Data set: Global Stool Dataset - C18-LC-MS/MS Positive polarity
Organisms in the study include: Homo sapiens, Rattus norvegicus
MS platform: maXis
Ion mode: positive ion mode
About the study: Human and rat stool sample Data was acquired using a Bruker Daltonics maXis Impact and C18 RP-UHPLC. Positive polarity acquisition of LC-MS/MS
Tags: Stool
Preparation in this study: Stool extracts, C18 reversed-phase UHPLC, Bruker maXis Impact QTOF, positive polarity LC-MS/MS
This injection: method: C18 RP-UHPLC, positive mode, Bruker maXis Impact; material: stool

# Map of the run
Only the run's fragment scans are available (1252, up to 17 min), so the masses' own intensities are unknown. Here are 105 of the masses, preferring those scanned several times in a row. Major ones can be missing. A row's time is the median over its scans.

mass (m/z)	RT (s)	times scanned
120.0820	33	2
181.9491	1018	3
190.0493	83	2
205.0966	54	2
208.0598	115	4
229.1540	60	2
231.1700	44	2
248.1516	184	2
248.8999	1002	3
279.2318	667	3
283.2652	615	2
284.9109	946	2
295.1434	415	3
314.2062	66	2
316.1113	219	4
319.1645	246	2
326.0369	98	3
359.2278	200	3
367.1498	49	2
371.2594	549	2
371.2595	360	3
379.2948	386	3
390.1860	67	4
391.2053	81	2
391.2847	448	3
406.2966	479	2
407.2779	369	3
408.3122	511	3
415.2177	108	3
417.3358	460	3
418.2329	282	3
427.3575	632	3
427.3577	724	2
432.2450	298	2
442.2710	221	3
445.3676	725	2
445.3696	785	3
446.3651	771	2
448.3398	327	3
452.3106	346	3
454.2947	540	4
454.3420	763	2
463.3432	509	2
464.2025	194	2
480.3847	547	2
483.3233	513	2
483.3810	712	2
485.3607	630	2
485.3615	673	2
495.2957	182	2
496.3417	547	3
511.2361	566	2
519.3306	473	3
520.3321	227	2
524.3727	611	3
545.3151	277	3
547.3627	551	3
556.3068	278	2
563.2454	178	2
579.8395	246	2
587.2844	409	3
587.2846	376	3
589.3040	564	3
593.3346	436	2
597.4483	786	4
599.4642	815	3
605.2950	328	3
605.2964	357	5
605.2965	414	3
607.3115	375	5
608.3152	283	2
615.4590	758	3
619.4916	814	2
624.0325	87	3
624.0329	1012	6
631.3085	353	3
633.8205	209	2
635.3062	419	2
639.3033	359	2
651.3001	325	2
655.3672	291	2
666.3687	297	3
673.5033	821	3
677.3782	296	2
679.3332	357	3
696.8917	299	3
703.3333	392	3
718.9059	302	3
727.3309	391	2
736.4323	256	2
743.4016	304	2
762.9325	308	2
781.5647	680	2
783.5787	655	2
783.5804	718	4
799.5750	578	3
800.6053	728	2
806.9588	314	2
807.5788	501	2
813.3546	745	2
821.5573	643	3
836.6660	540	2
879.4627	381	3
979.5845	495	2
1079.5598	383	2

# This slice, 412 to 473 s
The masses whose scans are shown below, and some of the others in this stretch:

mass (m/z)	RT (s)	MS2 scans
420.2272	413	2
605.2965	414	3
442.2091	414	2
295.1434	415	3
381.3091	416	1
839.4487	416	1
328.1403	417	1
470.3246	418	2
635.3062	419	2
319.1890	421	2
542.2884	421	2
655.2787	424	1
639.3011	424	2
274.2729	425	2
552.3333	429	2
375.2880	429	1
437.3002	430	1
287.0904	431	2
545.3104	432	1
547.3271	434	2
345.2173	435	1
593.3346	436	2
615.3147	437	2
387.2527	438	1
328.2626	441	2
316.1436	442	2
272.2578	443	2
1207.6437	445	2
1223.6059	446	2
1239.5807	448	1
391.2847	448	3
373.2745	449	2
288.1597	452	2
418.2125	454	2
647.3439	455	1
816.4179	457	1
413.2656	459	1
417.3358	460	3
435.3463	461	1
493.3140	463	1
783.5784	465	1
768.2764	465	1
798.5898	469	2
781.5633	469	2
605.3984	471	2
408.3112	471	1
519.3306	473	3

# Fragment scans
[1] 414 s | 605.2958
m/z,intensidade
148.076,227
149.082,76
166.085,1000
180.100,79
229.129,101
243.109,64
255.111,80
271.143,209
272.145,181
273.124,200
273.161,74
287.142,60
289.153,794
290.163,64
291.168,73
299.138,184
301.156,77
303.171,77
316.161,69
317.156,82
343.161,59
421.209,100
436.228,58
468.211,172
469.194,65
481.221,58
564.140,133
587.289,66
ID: Ion formula C33H41N4O7+; adduct and structure open. Estimated probability 0.92.
Assigned peaks: m/z 587.289 C33H39N4O6+ (loss of H2O); m/z 481.221 C28H33O7+; m/z 469.194 C25H29N2O7+; m/z 299.138 C17H19N2O3+; m/z 290.163 C19H20N3+; m/z 287.142 C21H19O+; m/z 271.143 C16H19N2O2+; m/z 243.109 C9H15N4O4+; m/z 229.129 C9H17N4O3+; m/z 166.085 C9H12NO2+; m/z 148.076 C9H10NO+

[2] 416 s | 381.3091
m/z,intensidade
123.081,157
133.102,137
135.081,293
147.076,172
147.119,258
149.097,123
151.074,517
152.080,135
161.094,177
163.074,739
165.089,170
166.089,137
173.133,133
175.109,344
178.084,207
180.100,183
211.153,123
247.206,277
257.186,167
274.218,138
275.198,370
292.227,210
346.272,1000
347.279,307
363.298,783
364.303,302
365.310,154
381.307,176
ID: Tentative composition C22H41N2O3+. Estimated probability 0.55.
Assigned peaks: m/z 381.307 precursor; m/z 363.298 C22H39N2O2+ (loss of H2O); m/z 346.272 C22H36NO2+ (loss of H2O + NH3); m/z 292.227 C18H30NO2+ (loss of C4H11NO); m/z 257.186 C13H25N2O3+; m/z 247.206 C17H27O+; m/z 180.100 C10H14NO2+; m/z 178.084 C10H12NO2+; m/z 175.109 C7H15N2O3+; m/z 173.133 C13H17+; m/z 165.089 C10H13O2+; m/z 163.074 C10H11O2+; m/z 161.094 C11H13O+; m/z 151.074 C9H11O2+; m/z 149.097 C10H13O+; m/z 147.076 C5H11N2O3+; m/z 135.081 C9H11O+; m/z 133.102 C10H13+; m/z 123.081 C8H11O+

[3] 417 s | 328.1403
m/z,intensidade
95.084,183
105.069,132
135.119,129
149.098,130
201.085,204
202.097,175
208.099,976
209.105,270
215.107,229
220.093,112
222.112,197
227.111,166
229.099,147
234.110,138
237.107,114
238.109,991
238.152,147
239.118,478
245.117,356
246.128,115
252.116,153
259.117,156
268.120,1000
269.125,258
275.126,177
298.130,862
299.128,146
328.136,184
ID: Neutral losses: CH2O to 298.130, C2H4O2 to 268.120.

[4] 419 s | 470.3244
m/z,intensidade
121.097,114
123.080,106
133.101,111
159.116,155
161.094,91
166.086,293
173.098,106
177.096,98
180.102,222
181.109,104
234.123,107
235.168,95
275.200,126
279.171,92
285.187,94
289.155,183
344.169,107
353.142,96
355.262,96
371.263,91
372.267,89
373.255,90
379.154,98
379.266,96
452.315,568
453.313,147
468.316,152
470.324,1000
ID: Tentative composition C29H44NO4+. This scan alone may not settle the call. Estimated probability 0.72.
Assigned peaks: m/z 470.324 precursor; m/z 452.315 C29H42NO3+ (loss of H2O); m/z 379.266 C26H35O2+ (loss of C3H9NO2); m/z 373.255 C27H33O+; m/z 372.267 C27H34N+; m/z 355.262 C24H35O2+; m/z 285.187 C19H25O2+; m/z 279.171 C20H23O+; m/z 275.200 C18H27O2+; m/z 235.168 C15H23O2+; m/z 180.102 C10H14NO2+; m/z 166.086 C9H12NO2+; m/z 161.094 C11H13O+; m/z 159.116 C12H15+; m/z 133.101 C10H13+; m/z 123.080 C8H11O+

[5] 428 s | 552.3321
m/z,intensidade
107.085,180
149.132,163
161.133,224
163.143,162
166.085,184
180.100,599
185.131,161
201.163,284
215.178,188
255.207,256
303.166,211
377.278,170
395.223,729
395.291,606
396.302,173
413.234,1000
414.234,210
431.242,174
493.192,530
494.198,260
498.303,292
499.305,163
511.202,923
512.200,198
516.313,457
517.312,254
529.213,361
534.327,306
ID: Tentative composition C30H50NO6S+. This scan alone may not settle the call. Estimated probability 0.62.
Assigned peaks: m/z 534.327 C30H48NO5S+ (loss of H2O); m/z 516.313 C30H46NO4S+ (loss of 2 H2O); m/z 499.305 C27H47O6S+ (loss of C3H3N); m/z 498.303 C30H44NO3S+ (loss of 3 H2O); m/z 413.234 C22H37O5S+; m/z 395.291 C27H39O2+; m/z 395.223 C22H35O4S+; m/z 255.207 C19H27+; m/z 215.178 C16H23+; m/z 201.163 C15H21+; m/z 185.131 C14H17+; m/z 180.100 C10H14NO2+; m/z 166.085 C9H12NO2+; m/z 161.133 C12H17+; m/z 149.132 C11H17+; m/z 107.085 C8H11+

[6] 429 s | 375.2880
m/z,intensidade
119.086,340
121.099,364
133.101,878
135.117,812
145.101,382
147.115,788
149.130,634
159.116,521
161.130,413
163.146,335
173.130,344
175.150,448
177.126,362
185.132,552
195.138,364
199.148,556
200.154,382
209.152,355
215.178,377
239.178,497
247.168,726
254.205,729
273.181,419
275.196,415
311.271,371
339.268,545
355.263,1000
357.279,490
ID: Tentative composition C24H39O3+. Estimated probability 0.84. Class: Steroids and steroid derivatives.
Assigned peaks: m/z 357.279 C24H37O2+ (loss of H2O); m/z 339.268 C24H35O+ (loss of 2 H2O); m/z 311.271 C23H35+ (loss of CH2O2 + H2O); m/z 247.168 C16H23O2+; m/z 215.178 C16H23+; m/z 209.152 C13H21O2+; m/z 199.148 C15H19+; m/z 195.138 C12H19O2+; m/z 185.132 C14H17+; m/z 177.126 C12H17O+; m/z 175.150 C13H19+; m/z 159.116 C12H15+; m/z 147.115 C11H15+; m/z 145.101 C11H13+; m/z 135.117 C10H15+; m/z 133.101 C10H13+; m/z 121.099 C9H13+; m/z 119.086 C9H11+

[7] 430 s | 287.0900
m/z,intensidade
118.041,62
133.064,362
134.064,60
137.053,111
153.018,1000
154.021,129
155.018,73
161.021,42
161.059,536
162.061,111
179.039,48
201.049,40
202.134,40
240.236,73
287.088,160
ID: Likely isosakuranetin, COc1ccc(C2CC(=O)c3c(O)cc(O)cc3O2)cc1 (C16H14O5, [M+H]+). Estimated probability 0.83. Class: Flavonoids.
Ranked candidates for C16H14O5 [M+H]+: 0.83 isosakuranetin, COc1ccc(C2CC(=O)c3c(O)cc(O)cc3O2)cc1; 0.17 other
Assigned peaks: m/z 287.088 precursor; m/z 161.059 C10H9O2+; m/z 153.018 C7H5O4+; m/z 133.064 C9H9O+

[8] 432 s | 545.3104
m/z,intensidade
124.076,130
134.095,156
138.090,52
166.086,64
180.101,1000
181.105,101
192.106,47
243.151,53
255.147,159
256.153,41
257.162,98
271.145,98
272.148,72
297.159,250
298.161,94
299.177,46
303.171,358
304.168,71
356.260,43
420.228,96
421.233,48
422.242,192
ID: Tentative composition C32H41N4O4+. Estimated probability 0.72.
Assigned peaks: m/z 422.242 C25H32N3O3+; m/z 421.233 C27H33O4+; m/z 356.260 C23H34NO2+; m/z 297.159 C18H21N2O2+; m/z 243.151 C15H19N2O+; m/z 180.101 C10H14NO2+; m/z 166.086 C9H12NO2+; m/z 138.090 C8H12NO+; m/z 134.095 C9H12N+; m/z 124.076 C7H10NO+

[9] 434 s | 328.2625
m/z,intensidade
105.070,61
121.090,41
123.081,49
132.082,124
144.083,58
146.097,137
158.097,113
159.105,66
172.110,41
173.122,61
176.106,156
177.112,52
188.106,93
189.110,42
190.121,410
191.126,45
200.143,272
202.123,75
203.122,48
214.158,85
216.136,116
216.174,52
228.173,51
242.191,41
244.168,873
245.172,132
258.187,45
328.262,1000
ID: Ion formula C22H34NO+; adduct and structure open. Estimated probability 0.99.
Assigned peaks: m/z 328.262 precursor; m/z 258.187 C17H24NO+ (loss of C5H10); m/z 244.168 C16H22NO+ (loss of C6H12); m/z 242.191 C17H24N+ (loss of C5H10O); m/z 228.173 C16H22N+; m/z 216.174 C15H22N+; m/z 216.136 C14H18NO+; m/z 214.158 C15H20N+; m/z 202.123 C13H16NO+; m/z 200.143 C14H18N+; m/z 190.121 C12H16NO+; m/z 188.106 C12H14NO+; m/z 176.106 C11H14NO+; m/z 172.110 C12H14N+; m/z 158.097 C11H12N+; m/z 146.097 C10H12N+; m/z 132.082 C9H10N+; m/z 123.081 C8H11O+; m/z 105.070 C8H9+

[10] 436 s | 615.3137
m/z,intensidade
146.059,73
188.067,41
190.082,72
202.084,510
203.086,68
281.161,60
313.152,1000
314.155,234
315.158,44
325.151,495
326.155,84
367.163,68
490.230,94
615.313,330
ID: Tentatively Urobilinogen, CCC1=C(C)C(Cc2[nH]c(Cc3[nH]c(CC4NC(=O)C(C)=C4CC)c(C)c3CCC(=O)O)c(CCC(=O)O)c2C)NC1=O (C33H44N4O6, [M+Na]+). Estimated probability 0.54. Class: Tetrapyrroles and derivatives.
Ranked candidates for C33H44N4O6 [M+Na]+: 0.54 Urobilinogen, CCC1=C(C)C(Cc2[nH]c(Cc3[nH]c(CC4NC(=O)C(C)=C4CC)c(C)c3CCC(=O)O)c(CCC(=O)O)c2C)NC1=O; 0.16 CCC1=C(C)C(Cc2[nH]c(Cc3[nH]c(CC4NC(=O)C(CC)=C4C)c(C)c3CCC(=O)O)c(CCC(=O)O)c2C)NC1=O; 0.30 other

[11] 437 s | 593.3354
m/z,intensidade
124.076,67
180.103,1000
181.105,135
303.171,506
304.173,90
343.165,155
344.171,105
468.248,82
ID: Appears at about the same time as scan 10, and the two masses fit one molecule, C33H44N4O6, as [M+Na]+ there and [M+H]+ here. Tentatively Urobilinogen, CCC1=C(C)C(Cc2[nH]c(Cc3[nH]c(CC4NC(=O)C(C)=C4CC)c(C)c3CCC(=O)O)c(CCC(=O)O)c2C)NC1=O (C33H44N4O6, [M+H]+). Estimated probability 0.65. Class: Tetrapyrroles and derivatives.
Ranked candidates for C33H44N4O6 [M+H]+: 0.65 Urobilinogen, CCC1=C(C)C(Cc2[nH]c(Cc3[nH]c(CC4NC(=O)C(C)=C4CC)c(C)c3CCC(=O)O)c(CCC(=O)O)c2C)NC1=O; 0.06 CCC1=C(C)C(Cc2[nH]c(Cc3[nH]c(CC4NC(=O)C(CC)=C4C)c(C)c3CCC(=O)O)c(CCC(=O)O)c2C)NC1=O; 0.29 other
Assigned peaks: m/z 180.103 C10H14NO2+; m/z 124.076 C7H10NO+

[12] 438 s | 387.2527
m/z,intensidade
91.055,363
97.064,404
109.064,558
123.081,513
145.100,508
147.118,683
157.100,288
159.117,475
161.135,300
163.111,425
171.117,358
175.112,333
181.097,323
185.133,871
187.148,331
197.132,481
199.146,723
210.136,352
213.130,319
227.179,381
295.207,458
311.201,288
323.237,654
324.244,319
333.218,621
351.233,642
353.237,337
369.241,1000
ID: C24H35O4+; most likely C24H34O4 as [M+H]+. No structure assigned. Estimated probability 0.78.
Assigned peaks: m/z 369.241 C24H33O3+ (loss of H2O); m/z 351.233 C24H31O2+ (loss of 2 H2O); m/z 333.218 C24H29O+ (loss of 3 H2O); m/z 323.237 C23H31O+ (loss of CH2O2 + H2O); m/z 311.201 C21H27O2+ (loss of C3H8O2); m/z 295.207 C21H27O+ (loss of C3H8O3); m/z 227.179 C17H23+; m/z 199.146 C15H19+; m/z 197.132 C15H17+; m/z 187.148 C14H19+; m/z 185.133 C14H17+; m/z 175.112 C12H15O+; m/z 171.117 C13H15+; m/z 163.111 C11H15O+; m/z 159.117 C12H15+; m/z 157.100 C12H13+; m/z 147.118 C11H15+; m/z 145.100 C11H13+; m/z 123.081 C8H11O+; m/z 109.064 C7H9O+; m/z 97.064 C6H9O+; m/z 91.055 C7H7+

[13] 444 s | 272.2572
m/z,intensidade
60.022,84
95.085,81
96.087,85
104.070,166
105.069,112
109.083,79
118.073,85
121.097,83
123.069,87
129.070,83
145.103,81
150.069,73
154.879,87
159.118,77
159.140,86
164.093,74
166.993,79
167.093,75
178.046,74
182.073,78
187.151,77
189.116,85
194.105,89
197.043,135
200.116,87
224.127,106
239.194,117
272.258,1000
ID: Tentative composition C16H34NO2+. This scan alone may not settle the call.

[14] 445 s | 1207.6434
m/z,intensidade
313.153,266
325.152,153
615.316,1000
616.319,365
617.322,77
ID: Ion formula C66H88N8NaO12+; adduct and structure open. Some main peaks are unassigned, so the spectrum may be mixed.

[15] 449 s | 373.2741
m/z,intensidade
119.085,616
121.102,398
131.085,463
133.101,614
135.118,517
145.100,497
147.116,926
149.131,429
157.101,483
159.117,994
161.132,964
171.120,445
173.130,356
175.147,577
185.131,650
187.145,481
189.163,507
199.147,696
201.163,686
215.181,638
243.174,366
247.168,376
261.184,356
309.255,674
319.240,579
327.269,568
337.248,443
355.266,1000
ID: Ion formula C24H37O3+; adduct and structure open. Estimated probability 1.00. Class: Steroids and steroid derivatives.
Assigned peaks: m/z 355.266 C24H35O2+ (loss of H2O); m/z 327.269 C23H35O+ (loss of CH2O2); m/z 319.240 C24H31+ (loss of 3 H2O); m/z 309.255 C23H33+ (loss of CH2O2 + H2O); m/z 261.184 C17H25O2+; m/z 247.168 C16H23O2+; m/z 243.174 C17H23O+; m/z 215.181 C16H23+; m/z 201.163 C15H21+; m/z 199.147 C15H19+; m/z 189.163 C14H21+; m/z 185.131 C14H17+; m/z 175.147 C13H19+; m/z 161.132 C12H17+; m/z 159.117 C12H15+; m/z 157.101 C12H13+; m/z 149.131 C11H17+; m/z 147.116 C11H15+; m/z 145.100 C11H13+; m/z 135.118 C10H15+; m/z 133.101 C10H13+; m/z 131.085 C10H11+; m/z 121.102 C9H13+; m/z 119.085 C9H11+

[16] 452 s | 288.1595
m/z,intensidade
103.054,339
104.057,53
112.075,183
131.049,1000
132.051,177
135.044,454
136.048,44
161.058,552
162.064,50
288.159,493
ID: C17H22NO3+; most likely C17H21NO3 as [M+H]+. No structure assigned. Estimated probability 0.80. Class: Benzodioxoles.
Ranked candidates for C17H21NO3 [M+H]+: 0.15 5-(1,3-benzodioxol-5-yl)-1-piperidin-1-ylpent-4-en-1-one, O=C(CCC=Cc1ccc2c(c1)OCO2)N1CCCCC1 (in silico); 0.85 other
Assigned peaks: m/z 288.159 precursor; m/z 161.058 C10H9O2+; m/z 135.044 C8H7O2+; m/z 131.049 C9H7O+; m/z 112.075 C6H10NO+; m/z 103.054 C8H7+

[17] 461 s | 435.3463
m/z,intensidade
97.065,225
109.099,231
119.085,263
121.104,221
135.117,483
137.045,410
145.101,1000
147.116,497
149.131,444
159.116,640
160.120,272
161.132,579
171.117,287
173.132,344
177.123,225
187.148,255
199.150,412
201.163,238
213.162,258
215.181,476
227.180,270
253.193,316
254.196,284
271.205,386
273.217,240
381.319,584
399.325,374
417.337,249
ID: Ion formula C27H47O4+; adduct and structure open. Estimated probability 0.94. Class: Steroids and steroid derivatives.
Assigned peaks: m/z 417.337 C27H45O3+ (loss of H2O); m/z 399.325 C27H43O2+ (loss of 2 H2O); m/z 381.319 C27H41O+ (loss of 3 H2O); m/z 227.180 C17H23+; m/z 215.181 C16H23+; m/z 213.162 C16H21+; m/z 201.163 C15H21+; m/z 199.150 C15H19+; m/z 187.148 C14H19+; m/z 173.132 C13H17+; m/z 171.117 C13H15+; m/z 161.132 C12H17+; m/z 159.116 C12H15+; m/z 149.131 C11H17+; m/z 147.116 C11H15+; m/z 145.101 C11H13+; m/z 135.117 C10H15+; m/z 119.085 C9H11+; m/z 97.065 C6H9O+

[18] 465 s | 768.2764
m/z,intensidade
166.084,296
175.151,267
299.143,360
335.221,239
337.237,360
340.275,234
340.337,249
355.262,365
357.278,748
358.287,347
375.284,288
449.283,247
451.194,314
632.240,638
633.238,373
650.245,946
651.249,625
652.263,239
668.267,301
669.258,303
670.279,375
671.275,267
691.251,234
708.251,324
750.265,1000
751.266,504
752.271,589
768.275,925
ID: Neutral losses: H2O to 750.265, C2H4O2 to 708.251.

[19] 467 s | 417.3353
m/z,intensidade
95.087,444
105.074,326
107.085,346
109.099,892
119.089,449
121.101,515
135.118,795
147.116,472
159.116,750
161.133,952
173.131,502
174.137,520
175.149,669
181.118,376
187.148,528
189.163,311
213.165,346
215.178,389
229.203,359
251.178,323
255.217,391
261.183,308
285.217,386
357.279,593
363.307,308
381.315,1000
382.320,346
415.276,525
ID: Ion formula C27H45O3+; adduct and structure open. Estimated probability 0.97. Class: Steroids and steroid derivatives.
Ranked candidates for C27H44O3 [M+H]+: 0.22 Calcitriol, C=C1C(=CC=C2CCCC3(C)C2CCC3C(C)CCCC(C)(C)O)CC(O)CC1O; 0.09 Secalciferol, C=C1CCC(O)CC1=CC=C1CCCC2(C)C1CCC2C(C)CCC(O)C(C)(C)O; 0.03 Tacalcitol, C=C1C(=CC=C2CCCC3(C)C2CCC3C(C)CCC(O)C(C)C)CC(O)CC1O; 0.66 other
Assigned peaks: m/z 381.315 C27H41O+ (loss of 2 H2O); m/z 363.307 C27H39+ (loss of 3 H2O); m/z 357.279 C24H37O2+ (loss of C3H8O); m/z 261.183 C17H25O2+; m/z 215.178 C16H23+; m/z 213.165 C16H21+; m/z 189.163 C14H21+; m/z 187.148 C14H19+; m/z 175.149 C13H19+; m/z 173.131 C13H17+; m/z 161.133 C12H17+; m/z 159.116 C12H15+; m/z 147.116 C11H15+; m/z 135.118 C10H15+; m/z 121.101 C9H13+; m/z 109.099 C8H13+; m/z 107.085 C8H11+; m/z 95.087 C7H11+

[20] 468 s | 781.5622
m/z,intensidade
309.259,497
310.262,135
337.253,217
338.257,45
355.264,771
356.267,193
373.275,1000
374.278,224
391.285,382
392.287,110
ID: Ion formula C48H77O8+; adduct and structure open. Estimated probability 1.00. Class: Steroids and steroid derivatives.
Assigned peaks: m/z 391.285 C24H39O4+; m/z 373.275 C24H37O3+; m/z 355.264 C24H35O2+; m/z 337.253 C24H33O+; m/z 309.259 C23H33+

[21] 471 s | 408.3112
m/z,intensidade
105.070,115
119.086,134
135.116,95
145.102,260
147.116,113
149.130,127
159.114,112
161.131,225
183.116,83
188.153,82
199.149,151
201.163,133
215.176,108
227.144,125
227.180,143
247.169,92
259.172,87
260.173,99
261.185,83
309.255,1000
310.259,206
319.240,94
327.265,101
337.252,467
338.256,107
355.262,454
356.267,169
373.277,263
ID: Tentatively 12-Ketolithocholic acid, CC(CCC(=O)O)C1CCC2C3CCC4CC(O)CCC4(C)C3CC(=O)C12C (C24H38O4, [M+NH4]+). Estimated probability 0.56. Class: Steroids and steroid derivatives.
Ranked candidates for C24H38O4 [M+NH4]+: 0.56 12-Ketolithocholic acid, CC(CCC(=O)O)C1CCC2C3CCC4CC(O)CCC4(C)C3CC(=O)C12C; 0.06 7beta-Hydroxy-12-oxo-5beta-cholan-24-oic Acid, CC(CCC(=O)O)C1CCC2C3C(O)CC4CCCCC4(C)C3CC(=O)C12C; 0.06 7alpha-hydroxy-3-oxo-5beta-cholan-24-oate, CC(CCC(=O)O)C1CCC2C3C(O)CC4CC(=O)CCC4(C)C3CCC12C; 0.32 other
Assigned peaks: m/z 373.277 C24H37O3+ (loss of H2O + NH3); m/z 355.262 C24H35O2+ (loss of 2 H2O + NH3); m/z 337.252 C24H33O+; m/z 327.265 C23H35O+; m/z 319.240 C24H31+; m/z 309.255 C23H33+; m/z 261.185 C17H25O2+; m/z 247.169 C16H23O2+; m/z 201.163 C15H21+; m/z 199.149 C15H19+; m/z 183.116 C14H15+; m/z 161.131 C12H17+; m/z 149.130 C11H17+; m/z 147.116 C11H15+; m/z 145.102 C11H13+; m/z 135.116 C10H15+; m/z 119.086 C9H11+; m/z 105.070 C8H9+

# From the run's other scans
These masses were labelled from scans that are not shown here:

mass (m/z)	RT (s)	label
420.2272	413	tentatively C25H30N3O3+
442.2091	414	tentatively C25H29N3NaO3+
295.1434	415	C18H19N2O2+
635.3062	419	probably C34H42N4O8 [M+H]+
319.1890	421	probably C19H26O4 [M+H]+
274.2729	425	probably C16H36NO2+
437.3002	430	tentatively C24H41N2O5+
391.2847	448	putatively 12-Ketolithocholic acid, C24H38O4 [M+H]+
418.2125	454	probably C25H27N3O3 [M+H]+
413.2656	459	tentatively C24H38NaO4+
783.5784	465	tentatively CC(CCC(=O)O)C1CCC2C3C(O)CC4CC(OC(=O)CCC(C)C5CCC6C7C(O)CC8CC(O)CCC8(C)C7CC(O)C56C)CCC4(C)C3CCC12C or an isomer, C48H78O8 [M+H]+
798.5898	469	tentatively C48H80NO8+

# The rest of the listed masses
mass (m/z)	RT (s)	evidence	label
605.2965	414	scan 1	C33H41N4O7+
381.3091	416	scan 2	tentatively C22H41N2O3+
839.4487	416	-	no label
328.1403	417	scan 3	no label
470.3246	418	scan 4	tentatively C29H44NO4+
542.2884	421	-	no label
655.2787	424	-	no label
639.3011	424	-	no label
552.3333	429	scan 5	tentatively C30H50NO6S+
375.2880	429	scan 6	tentatively C24H39O3+
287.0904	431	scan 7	likely isosakuranetin, C16H14O5 [M+H]+
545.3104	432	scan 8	tentatively C32H41N4O4+
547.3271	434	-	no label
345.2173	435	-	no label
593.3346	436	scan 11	tentatively Urobilinogen, C33H44N4O6 [M+H]+
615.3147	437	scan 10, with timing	probably [M+Na]+ of the molecule that gives 593.3346 (tentatively Urobilinogen)
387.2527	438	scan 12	probably C24H34O4 [M+H]+
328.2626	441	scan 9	C22H34NO+
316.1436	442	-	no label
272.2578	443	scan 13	tentatively C16H34NO2+
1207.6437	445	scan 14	probably C66H88N8NaO12+ (the spectrum may be mixed)
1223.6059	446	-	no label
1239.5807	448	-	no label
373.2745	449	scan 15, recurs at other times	C24H37O3+ (perhaps background, or a peak's tail)
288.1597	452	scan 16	probably C17H21NO3 [M+H]+
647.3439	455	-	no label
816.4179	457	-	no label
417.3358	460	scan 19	C27H45O3+
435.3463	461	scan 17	C27H47O4+
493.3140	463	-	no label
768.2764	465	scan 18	no label
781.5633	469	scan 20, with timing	probably [2M+H]+ of the molecule that gives 408.3112 (tentatively 12-Ketolithocholic acid)
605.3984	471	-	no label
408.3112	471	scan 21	tentatively 12-Ketolithocholic acid, C24H38O4 [M+NH4]+
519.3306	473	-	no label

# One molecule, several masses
- At 436 s, 2 masses probably come from one molecule, tentatively Urobilinogen (C33H44N4O6): 593.3346 [M+H]+ and 615.3147 [M+Na]+.
- At 471 s, 2 masses probably come from one molecule, tentatively 12-Ketolithocholic acid (C24H38O4): 408.3112 [M+NH4]+ and 781.5633 [2M+H]+.